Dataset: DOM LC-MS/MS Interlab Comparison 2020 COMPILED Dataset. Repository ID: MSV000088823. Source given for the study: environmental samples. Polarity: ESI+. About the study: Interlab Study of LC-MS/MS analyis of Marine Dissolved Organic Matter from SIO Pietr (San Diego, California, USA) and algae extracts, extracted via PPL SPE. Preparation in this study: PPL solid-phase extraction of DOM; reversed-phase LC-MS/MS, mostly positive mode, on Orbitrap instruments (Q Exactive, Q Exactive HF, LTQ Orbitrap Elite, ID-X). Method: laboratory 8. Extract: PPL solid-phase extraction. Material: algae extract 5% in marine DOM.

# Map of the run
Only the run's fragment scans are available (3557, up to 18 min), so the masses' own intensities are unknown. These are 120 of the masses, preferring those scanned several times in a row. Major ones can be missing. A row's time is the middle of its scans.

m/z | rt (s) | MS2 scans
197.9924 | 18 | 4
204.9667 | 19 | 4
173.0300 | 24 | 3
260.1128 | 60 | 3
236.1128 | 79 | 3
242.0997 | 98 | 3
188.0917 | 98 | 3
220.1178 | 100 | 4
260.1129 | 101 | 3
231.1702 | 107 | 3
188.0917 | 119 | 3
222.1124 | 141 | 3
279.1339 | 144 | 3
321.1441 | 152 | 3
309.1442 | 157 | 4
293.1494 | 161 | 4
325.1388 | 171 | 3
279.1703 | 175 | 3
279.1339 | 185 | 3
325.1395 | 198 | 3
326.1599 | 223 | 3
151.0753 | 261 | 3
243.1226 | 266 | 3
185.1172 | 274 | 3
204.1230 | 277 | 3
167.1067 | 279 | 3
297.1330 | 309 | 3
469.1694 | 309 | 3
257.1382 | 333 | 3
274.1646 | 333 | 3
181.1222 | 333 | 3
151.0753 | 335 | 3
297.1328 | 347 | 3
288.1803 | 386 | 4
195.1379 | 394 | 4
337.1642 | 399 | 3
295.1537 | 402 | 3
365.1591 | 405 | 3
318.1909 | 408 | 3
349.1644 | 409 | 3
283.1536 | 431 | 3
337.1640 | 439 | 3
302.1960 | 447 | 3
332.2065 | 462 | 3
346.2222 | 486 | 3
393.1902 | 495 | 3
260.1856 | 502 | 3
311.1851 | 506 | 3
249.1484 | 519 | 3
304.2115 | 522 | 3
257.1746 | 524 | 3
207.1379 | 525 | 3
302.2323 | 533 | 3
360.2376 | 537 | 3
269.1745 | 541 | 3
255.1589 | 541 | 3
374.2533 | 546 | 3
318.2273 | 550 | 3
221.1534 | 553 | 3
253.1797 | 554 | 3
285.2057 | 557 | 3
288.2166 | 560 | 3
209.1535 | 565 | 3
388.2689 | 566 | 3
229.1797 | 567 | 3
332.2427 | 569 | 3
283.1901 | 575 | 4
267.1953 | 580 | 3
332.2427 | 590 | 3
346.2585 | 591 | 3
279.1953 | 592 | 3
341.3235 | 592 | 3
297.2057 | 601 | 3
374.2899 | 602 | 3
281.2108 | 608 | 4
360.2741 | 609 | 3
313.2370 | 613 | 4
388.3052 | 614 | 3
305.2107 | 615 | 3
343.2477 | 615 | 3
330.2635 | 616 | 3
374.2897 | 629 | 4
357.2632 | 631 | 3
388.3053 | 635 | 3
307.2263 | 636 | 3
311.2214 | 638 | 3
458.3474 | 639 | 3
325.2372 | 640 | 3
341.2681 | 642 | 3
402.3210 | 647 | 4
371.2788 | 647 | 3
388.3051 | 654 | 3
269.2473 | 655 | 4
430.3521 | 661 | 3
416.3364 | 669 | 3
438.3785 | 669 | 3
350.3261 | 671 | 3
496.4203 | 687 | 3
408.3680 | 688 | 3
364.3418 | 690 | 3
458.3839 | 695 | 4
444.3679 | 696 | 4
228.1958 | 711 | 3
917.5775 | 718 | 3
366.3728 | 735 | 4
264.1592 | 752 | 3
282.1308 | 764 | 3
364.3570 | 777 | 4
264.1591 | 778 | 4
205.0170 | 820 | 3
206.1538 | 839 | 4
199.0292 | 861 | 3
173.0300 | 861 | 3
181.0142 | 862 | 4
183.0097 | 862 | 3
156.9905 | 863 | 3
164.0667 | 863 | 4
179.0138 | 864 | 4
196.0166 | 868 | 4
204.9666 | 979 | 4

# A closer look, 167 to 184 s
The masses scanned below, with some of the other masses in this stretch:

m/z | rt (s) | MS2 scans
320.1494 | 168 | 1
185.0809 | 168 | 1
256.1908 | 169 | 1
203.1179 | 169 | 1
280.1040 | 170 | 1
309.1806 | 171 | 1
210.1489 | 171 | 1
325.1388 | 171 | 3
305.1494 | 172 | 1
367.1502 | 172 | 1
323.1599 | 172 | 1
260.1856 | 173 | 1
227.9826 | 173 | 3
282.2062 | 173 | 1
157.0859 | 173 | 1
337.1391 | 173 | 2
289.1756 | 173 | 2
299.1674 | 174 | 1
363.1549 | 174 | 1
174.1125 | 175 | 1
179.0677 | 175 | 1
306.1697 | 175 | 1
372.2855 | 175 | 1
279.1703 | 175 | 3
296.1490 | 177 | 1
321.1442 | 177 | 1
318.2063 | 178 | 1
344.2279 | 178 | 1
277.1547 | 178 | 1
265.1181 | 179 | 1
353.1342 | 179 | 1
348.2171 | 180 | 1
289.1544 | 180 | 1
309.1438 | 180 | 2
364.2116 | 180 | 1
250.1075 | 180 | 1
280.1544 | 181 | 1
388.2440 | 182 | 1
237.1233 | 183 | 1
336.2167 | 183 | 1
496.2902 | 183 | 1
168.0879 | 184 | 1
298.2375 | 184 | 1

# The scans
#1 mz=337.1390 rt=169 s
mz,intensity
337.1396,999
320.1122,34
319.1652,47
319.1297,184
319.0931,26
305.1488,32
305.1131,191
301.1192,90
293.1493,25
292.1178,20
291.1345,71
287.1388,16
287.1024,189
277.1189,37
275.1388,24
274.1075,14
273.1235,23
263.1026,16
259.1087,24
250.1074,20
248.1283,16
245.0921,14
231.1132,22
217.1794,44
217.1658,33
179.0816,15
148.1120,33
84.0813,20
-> Best ion formula, uncertain: C16H21N2O6+. Estimated probability 0.81.
Peak formulas, by exact mass: 337.1396 C16H21N2O6+ (precursor) | 319.1297 C16H19N2O5+ | 305.1131 C15H17N2O5+ | 301.1192 C16H17N2O4+ | 293.1493 C15H21N2O4+ | 292.1178 C15H18NO5+ | 291.1345 C15H19N2O4+ | 287.1024 C15H15N2O4+ | 277.1189 C14H17N2O4+ | 275.1388 C15H19N2O3+ | 274.1075 C15H16NO4+ | 273.1235 C15H17N2O3+ | 263.1026 C13H15N2O4+ | 259.1087 C14H15N2O3+ | 250.1074 C13H16NO4+ | 248.1283 C14H18NO3+ | 245.0921 C13H13N2O3+ | 231.1132 C13H15N2O2+ | 179.0816 C9H11N2O2+ | 148.1120 C10H14N+ | 84.0813 C5H10N+

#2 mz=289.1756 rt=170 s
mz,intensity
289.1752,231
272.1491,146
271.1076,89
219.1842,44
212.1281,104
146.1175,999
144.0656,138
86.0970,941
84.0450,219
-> Ion C13H25N2O5+, likely [M+H]+ of C13H24N2O5; structure open. Estimated probability 1.00.
Chance of each structure for C13H24N2O5 [M+H]+: 0.13 COC(=O)C(N)CCC(=O)NC(CC(C)C)C(=O)OC (in silico) | 0.87 not listed
Peak formulas, by exact mass: 289.1752 C13H25N2O5+ (precursor) | 272.1491 C13H22NO5+ | 212.1281 C11H18NO3+ | 146.1175 C7H16NO2+ | 144.0656 C6H10NO3+ | 86.0970 C5H12N+ | 84.0450 C4H6NO+

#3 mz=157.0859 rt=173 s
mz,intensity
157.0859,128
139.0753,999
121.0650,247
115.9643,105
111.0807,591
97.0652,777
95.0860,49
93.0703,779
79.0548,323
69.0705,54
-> Ion formula C8H13O3+; adduct and structure open. Estimated probability 1.00.
Peak formulas, by exact mass: 157.0859 C8H13O3+ (precursor) | 139.0753 C8H11O2+ | 121.0650 C8H9O+ | 111.0807 C7H11O+ | 97.0652 C6H9O+ | 95.0860 C7H11+ | 93.0703 C7H9+ | 79.0548 C6H7+ | 69.0705 C5H9+

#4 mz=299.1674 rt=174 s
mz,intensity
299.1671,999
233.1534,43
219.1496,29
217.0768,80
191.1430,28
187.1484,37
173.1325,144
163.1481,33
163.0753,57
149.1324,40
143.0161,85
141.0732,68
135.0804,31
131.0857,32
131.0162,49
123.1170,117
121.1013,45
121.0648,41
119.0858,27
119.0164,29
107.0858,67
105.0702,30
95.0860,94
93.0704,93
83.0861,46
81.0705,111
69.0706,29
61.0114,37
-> Best ion formula, uncertain: C16H27O3S+. This scan alone may not settle the call. Estimated probability 0.74.
Peak formulas, by exact mass: 299.1671 C16H27O3S+ (precursor) | 233.1534 C15H21O2+ | 191.1430 C13H19O+ | 187.1484 C14H19+ | 173.1325 C13H17+ | 163.1481 C12H19+ | 163.0753 C10H11O2+ | 149.1324 C11H17+ | 143.0161 C6H7O2S+ | 141.0732 C8H13S+ | 135.0804 C9H11O+ | 131.0857 C10H11+ | 131.0162 C5H7O2S+ | 123.1170 C9H15+ | 121.1013 C9H13+ | 121.0648 C8H9O+ | 119.0858 C9H11+ | 119.0164 C4H7O2S+ | 107.0858 C8H11+ | 105.0702 C8H9+ | 95.0860 C7H11+ | 93.0704 C7H9+ | 83.0861 C6H11+ | 81.0705 C6H9+ | 69.0706 C5H9+ | 61.0114 C2H5S+

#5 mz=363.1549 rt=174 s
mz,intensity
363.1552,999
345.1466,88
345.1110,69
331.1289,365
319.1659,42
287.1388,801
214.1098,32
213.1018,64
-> Ion C18H23N2O6+, likely [M+H]+ of C18H22N2O6; structure open. Estimated probability 0.88.
Peak formulas, by exact mass: 363.1552 C18H23N2O6+ (precursor) | 331.1289 C17H19N2O5+ | 319.1659 C17H23N2O4+ | 287.1388 C16H19N2O3+ | 213.1018 C13H13N2O+

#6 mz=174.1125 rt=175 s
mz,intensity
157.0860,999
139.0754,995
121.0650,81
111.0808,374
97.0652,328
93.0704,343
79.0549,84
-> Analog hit: gamma-Octanolactone | CCCCC1CCC(=O)O1 | [M+NH4]+ | delta +13.9793 | +O -H2. 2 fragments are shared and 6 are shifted. Ion C8H16NO3+, neutral C8H12O3. Likely change: CH2 oxidized to a carbonyl. The link is tentative.
Peak formulas, by exact mass: 157.0860 C8H13O3+ | 139.0754 C8H11O2+ | 121.0650 C8H9O+ | 111.0808 C7H11O+ | 97.0652 C6H9O+ | 79.0549 C6H7+

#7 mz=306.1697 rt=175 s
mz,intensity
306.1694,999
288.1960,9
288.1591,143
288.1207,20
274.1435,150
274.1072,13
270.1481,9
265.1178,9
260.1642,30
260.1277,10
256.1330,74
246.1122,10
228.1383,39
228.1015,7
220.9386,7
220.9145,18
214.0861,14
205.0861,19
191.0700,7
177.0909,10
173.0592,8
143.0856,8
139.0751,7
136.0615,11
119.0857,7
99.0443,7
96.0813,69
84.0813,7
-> Ion C17H24NO4+, likely [M+H]+ of C17H23NO4; structure open. Estimated probability 0.87.
Peak formulas, by exact mass: 306.1694 C17H24NO4+ (precursor) | 288.1591 C17H22NO3+ | 274.1435 C16H20NO3+ | 260.1642 C16H22NO2+ | 256.1330 C16H18NO2+ | 246.1122 C14H16NO3+ | 228.1383 C15H18NO+ | 228.1015 C14H14NO2+ | 205.0861 C12H13O3+ | 191.0700 C11H11O3+ | 177.0909 C11H13O2+ | 173.0592 C11H9O2+ | 143.0856 C11H11+ | 139.0751 C8H11O2+ | 136.0615 C4H10NO4+ | 119.0857 C9H11+ | 99.0443 C5H7O2+ | 96.0813 C6H10N+ | 84.0813 C5H10N+

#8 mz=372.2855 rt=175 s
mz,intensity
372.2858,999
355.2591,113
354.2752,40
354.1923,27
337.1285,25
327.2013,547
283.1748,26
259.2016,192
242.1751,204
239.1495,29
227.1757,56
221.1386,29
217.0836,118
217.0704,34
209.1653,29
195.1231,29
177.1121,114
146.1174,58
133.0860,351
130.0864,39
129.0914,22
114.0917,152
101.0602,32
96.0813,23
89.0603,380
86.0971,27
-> Best ion formula, uncertain: C19H38N3O4+. Estimated probability 0.59.
Peak formulas, by exact mass: 372.2858 C19H38N3O4+ (precursor) | 355.2591 C19H35N2O4+ | 354.2752 C19H36N3O3+ | 259.2016 C13H27N2O3+ | 242.1751 C13H24NO3+ | 227.1757 C12H23N2O2+ | 209.1653 C12H21N2O+ | 146.1174 C7H16NO2+ | 130.0864 C6H12NO2+ | 129.0914 C7H13O2+ | 114.0917 C6H12NO+ | 101.0602 C5H9O2+ | 96.0813 C6H10N+ | 86.0971 C5H12N+

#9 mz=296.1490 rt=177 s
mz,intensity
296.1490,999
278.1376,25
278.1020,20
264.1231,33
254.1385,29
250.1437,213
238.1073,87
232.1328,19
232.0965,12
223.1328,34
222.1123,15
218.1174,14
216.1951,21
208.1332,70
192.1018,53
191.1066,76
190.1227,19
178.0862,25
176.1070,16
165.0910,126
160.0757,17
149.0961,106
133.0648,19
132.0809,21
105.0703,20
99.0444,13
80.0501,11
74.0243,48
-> Ion formula C15H22NO5+; adduct and structure open. Estimated probability 1.00.
Peak formulas, by exact mass: 296.1490 C15H22NO5+ (precursor) | 264.1231 C14H18NO4+ | 254.1385 C13H20NO4+ | 250.1437 C14H20NO3+ | 238.1073 C12H16NO4+ | 232.0965 C13H14NO3+ | 223.1328 C13H19O3+ | 222.1123 C12H16NO3+ | 218.1174 C13H16NO2+ | 208.1332 C12H18NO2+ | 192.1018 C11H14NO2+ | 191.1066 C12H15O2+ | 190.1227 C12H16NO+ | 178.0862 C10H12NO2+ | 176.1070 C11H14NO+ | 165.0910 C10H13O2+ | 160.0757 C10H10NO+ | 149.0961 C10H13O+ | 133.0648 C9H9O+ | 132.0809 C9H10N+ | 105.0703 C8H9+ | 99.0444 C5H7O2+ | 80.0501 C5H6N+ | 74.0243 C2H4NO2+

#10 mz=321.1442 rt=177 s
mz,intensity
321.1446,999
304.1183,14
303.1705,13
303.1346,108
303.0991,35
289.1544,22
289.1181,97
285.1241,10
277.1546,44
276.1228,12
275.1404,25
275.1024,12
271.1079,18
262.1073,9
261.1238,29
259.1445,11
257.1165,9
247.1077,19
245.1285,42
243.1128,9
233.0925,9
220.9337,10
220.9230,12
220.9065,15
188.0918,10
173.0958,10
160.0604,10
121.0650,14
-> Ion formula C16H21N2O5+; adduct and structure open. Estimated probability 0.99.
Peak formulas, by exact mass: 321.1446 C16H21N2O5+ (precursor) | 304.1183 C16H18NO5+ | 303.1346 C16H19N2O4+ | 289.1181 C15H17N2O4+ | 285.1241 C16H17N2O3+ | 277.1546 C15H21N2O3+ | 276.1228 C15H18NO4+ | 275.1404 C15H19N2O3+ | 275.1024 C14H15N2O4+ | 271.1079 C15H15N2O3+ | 262.1073 C14H16NO4+ | 261.1238 C14H17N2O3+ | 259.1445 C15H19N2O2+ | 247.1077 C13H15N2O3+ | 245.1285 C14H17N2O2+ | 243.1128 C14H15N2O2+ | 233.0925 C12H13N2O3+ | 188.0918 C8H14NO4+ | 173.0958 C12H13O+ | 160.0604 C6H10NO4+ | 121.0650 C8H9O+

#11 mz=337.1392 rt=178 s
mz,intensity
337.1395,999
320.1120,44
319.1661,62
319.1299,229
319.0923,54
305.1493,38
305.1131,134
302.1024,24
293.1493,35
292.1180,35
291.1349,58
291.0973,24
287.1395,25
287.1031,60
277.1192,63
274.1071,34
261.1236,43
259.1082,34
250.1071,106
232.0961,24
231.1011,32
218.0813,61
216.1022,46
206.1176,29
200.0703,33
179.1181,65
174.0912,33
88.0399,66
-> Ion formula C16H21N2O6+; adduct and structure open. Estimated probability 0.98.
Peak formulas, by exact mass: 337.1395 C16H21N2O6+ (precursor) | 319.1299 C16H19N2O5+ | 305.1131 C15H17N2O5+ | 302.1024 C16H16NO5+ | 293.1493 C15H21N2O4+ | 292.1180 C15H18NO5+ | 291.1349 C15H19N2O4+ | 291.0973 C14H15N2O5+ | 287.1031 C15H15N2O4+ | 277.1192 C14H17N2O4+ | 274.1071 C15H16NO4+ | 261.1236 C14H17N2O3+ | 259.1082 C14H15N2O3+ | 250.1071 C13H16NO4+ | 218.0813 C12H12NO3+ | 216.1022 C13H14NO2+ | 206.1176 C12H16NO2+ | 200.0703 C12H10NO2+ | 179.1181 C10H15N2O+ | 174.0912 C11H12NO+ | 88.0399 C3H6NO2+

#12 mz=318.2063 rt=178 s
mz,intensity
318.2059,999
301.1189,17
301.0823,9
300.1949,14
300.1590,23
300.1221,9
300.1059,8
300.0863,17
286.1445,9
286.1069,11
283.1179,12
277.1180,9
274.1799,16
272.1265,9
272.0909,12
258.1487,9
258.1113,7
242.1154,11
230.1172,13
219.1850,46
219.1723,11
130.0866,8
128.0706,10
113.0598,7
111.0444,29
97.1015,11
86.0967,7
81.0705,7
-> Best ion formula, uncertain: C19H28NO3+.

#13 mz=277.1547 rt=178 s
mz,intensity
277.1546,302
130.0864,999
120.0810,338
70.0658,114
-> Ion formula C15H21N2O3+; adduct and structure open. Estimated probability 0.99.
Peak formulas, by exact mass: 277.1546 C15H21N2O3+ (precursor) | 130.0864 C6H12NO2+ | 120.0810 C8H10N+ | 70.0658 C4H8N+

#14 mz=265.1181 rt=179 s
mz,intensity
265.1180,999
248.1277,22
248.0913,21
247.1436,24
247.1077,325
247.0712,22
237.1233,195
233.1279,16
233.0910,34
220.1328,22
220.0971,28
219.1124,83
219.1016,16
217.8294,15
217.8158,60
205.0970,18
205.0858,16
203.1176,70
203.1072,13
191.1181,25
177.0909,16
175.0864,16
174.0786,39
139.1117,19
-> Ion formula C13H17N2O4+; adduct and structure open. Estimated probability 1.00.
Peak formulas, by exact mass: 265.1180 C13H17N2O4+ (precursor) | 247.1077 C13H15N2O3+ | 237.1233 C12H17N2O3+ | 220.0971 C12H14NO3+ | 219.1124 C12H15N2O2+ | 205.0970 C11H13N2O2+ | 205.0858 C12H13O3+ | 203.1176 C12H15N2O+ | 191.1181 C11H15N2O+ | 177.0909 C11H13O2+ | 175.0864 C10H11N2O+ | 174.0786 C10H10N2O+• | 139.1117 C9H15O+

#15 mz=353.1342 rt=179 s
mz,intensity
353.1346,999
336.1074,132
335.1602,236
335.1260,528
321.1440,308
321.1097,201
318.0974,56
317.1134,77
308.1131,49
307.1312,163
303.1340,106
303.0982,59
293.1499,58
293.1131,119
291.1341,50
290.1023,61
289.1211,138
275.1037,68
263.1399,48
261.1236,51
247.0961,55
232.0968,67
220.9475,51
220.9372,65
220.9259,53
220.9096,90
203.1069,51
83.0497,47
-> Best ion formula, uncertain: C16H21N2O7+.

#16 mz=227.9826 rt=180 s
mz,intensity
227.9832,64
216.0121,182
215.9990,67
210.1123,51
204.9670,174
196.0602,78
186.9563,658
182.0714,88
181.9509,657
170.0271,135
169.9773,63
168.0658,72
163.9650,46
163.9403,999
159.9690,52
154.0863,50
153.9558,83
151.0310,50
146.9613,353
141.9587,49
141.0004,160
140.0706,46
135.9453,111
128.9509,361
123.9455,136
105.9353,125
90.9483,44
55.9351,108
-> Likely inorganic or metal-containing ion. Estimated probability 0.80.

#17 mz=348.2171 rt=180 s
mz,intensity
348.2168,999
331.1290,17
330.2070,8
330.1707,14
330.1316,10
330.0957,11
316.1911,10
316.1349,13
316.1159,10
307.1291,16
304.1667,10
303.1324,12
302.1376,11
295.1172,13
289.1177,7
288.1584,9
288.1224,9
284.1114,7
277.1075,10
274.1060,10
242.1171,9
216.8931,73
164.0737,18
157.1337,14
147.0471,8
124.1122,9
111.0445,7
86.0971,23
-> Best ion formula, uncertain: C20H30NO4+. This scan alone may not settle the call.

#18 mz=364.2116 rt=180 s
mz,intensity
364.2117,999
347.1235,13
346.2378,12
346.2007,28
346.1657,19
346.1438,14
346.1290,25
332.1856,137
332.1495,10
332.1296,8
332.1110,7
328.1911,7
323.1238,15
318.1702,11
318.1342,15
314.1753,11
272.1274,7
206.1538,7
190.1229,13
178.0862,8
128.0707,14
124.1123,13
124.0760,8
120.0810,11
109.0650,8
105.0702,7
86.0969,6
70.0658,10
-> Ion formula C20H30NO5+; adduct and structure open. Estimated probability 0.98.
Peak formulas, by exact mass: 364.2117 C20H30NO5+ (precursor) | 332.1856 C19H26NO4+ | 328.1911 C20H26NO3+ | 318.1702 C18H24NO4+ | 314.1753 C19H24NO3+ | 206.1538 C13H20NO+ | 190.1229 C12H16NO+ | 178.0862 C10H12NO2+ | 128.0707 C6H10NO2+ | 124.1123 C8H14N+ | 124.0760 C7H10NO+ | 120.0810 C8H10N+ | 109.0650 C7H9O+ | 105.0702 C8H9+ | 86.0969 C5H12N+ | 70.0658 C4H8N+

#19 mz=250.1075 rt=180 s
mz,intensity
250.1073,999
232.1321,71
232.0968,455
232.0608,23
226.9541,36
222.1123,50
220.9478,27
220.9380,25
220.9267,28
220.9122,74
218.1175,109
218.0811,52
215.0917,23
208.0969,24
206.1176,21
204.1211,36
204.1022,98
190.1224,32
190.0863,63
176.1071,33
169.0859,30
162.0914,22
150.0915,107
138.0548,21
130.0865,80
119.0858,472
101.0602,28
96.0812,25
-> Ion formula C13H16NO4+; adduct and structure open. Estimated probability 0.99.
Peak formulas, by exact mass: 250.1073 C13H16NO4+ (precursor) | 232.0968 C13H14NO3+ | 222.1123 C12H16NO3+ | 218.0811 C12H12NO3+ | 208.0969 C11H14NO3+ | 206.1176 C12H16NO2+ | 204.1022 C12H14NO2+ | 190.0863 C11H12NO2+ | 176.1071 C11H14NO+ | 169.0859 C9H13O3+ | 162.0914 C10H12NO+ | 150.0915 C9H12NO+ | 138.0548 C7H8NO2+ | 130.0865 C6H12NO2+ | 119.0858 C9H11+ | 101.0602 C5H9O2+ | 96.0812 C6H10N+

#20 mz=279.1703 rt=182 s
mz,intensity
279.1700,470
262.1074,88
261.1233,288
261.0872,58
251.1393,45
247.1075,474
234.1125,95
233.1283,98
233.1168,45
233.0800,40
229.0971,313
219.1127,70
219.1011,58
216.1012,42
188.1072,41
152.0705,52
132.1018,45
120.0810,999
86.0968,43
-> Best ion formula, uncertain: C15H23N2O3+.

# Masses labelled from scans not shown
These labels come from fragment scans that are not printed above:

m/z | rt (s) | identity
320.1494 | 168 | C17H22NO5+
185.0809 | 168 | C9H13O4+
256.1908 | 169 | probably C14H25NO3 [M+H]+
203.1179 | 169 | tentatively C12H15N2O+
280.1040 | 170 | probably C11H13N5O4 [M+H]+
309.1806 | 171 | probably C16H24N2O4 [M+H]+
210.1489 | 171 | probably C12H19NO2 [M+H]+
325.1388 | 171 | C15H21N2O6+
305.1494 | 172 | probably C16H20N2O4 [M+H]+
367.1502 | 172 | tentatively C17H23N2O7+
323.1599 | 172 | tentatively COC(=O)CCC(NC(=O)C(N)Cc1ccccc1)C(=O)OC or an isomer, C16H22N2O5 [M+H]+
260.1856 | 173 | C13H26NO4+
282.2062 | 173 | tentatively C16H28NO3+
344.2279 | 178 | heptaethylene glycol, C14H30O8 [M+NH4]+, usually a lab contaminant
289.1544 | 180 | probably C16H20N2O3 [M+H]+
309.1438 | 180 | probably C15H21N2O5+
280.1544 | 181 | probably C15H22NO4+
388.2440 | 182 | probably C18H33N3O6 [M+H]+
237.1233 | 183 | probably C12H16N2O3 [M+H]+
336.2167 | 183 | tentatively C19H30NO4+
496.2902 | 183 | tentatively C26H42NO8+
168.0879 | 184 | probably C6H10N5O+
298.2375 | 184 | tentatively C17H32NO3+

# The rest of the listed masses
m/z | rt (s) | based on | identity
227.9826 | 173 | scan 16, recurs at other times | probably an inorganic or metal-containing ion (perhaps background, or a peak's tail)
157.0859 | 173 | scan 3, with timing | probably [M+H]+ of the molecule that gives 174.1125 (C8H12O3)
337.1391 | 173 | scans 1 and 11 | tentatively C16H21N2O6+
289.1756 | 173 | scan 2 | probably C13H24N2O5 [M+H]+
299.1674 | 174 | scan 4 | tentatively C16H27O3S+
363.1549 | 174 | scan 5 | probably C18H22N2O6 [M+H]+
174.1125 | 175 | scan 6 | probably C8H12O3 [M+NH4]+
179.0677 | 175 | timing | probably [M+Na]+ of the molecule that gives 174.1125 (C8H12O3)
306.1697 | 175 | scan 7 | probably C17H23NO4 [M+H]+
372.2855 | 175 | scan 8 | tentatively C19H38N3O4+
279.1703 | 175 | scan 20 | tentatively C15H23N2O3+
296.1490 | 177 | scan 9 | C15H22NO5+
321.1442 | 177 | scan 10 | C16H21N2O5+
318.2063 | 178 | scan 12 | tentatively C19H28NO3+
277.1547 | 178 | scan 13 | C15H21N2O3+
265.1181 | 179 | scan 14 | C13H17N2O4+
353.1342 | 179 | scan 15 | tentatively C16H21N2O7+
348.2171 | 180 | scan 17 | tentatively C20H30NO4+
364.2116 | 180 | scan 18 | C20H30NO5+
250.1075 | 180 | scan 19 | C13H16NO4+

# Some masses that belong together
- At 175 s, 3 masses probably come from one molecule, C8H12O3: 174.1125 [M+NH4]+, 157.0859 [M+H]+ and 179.0677 [M+Na]+.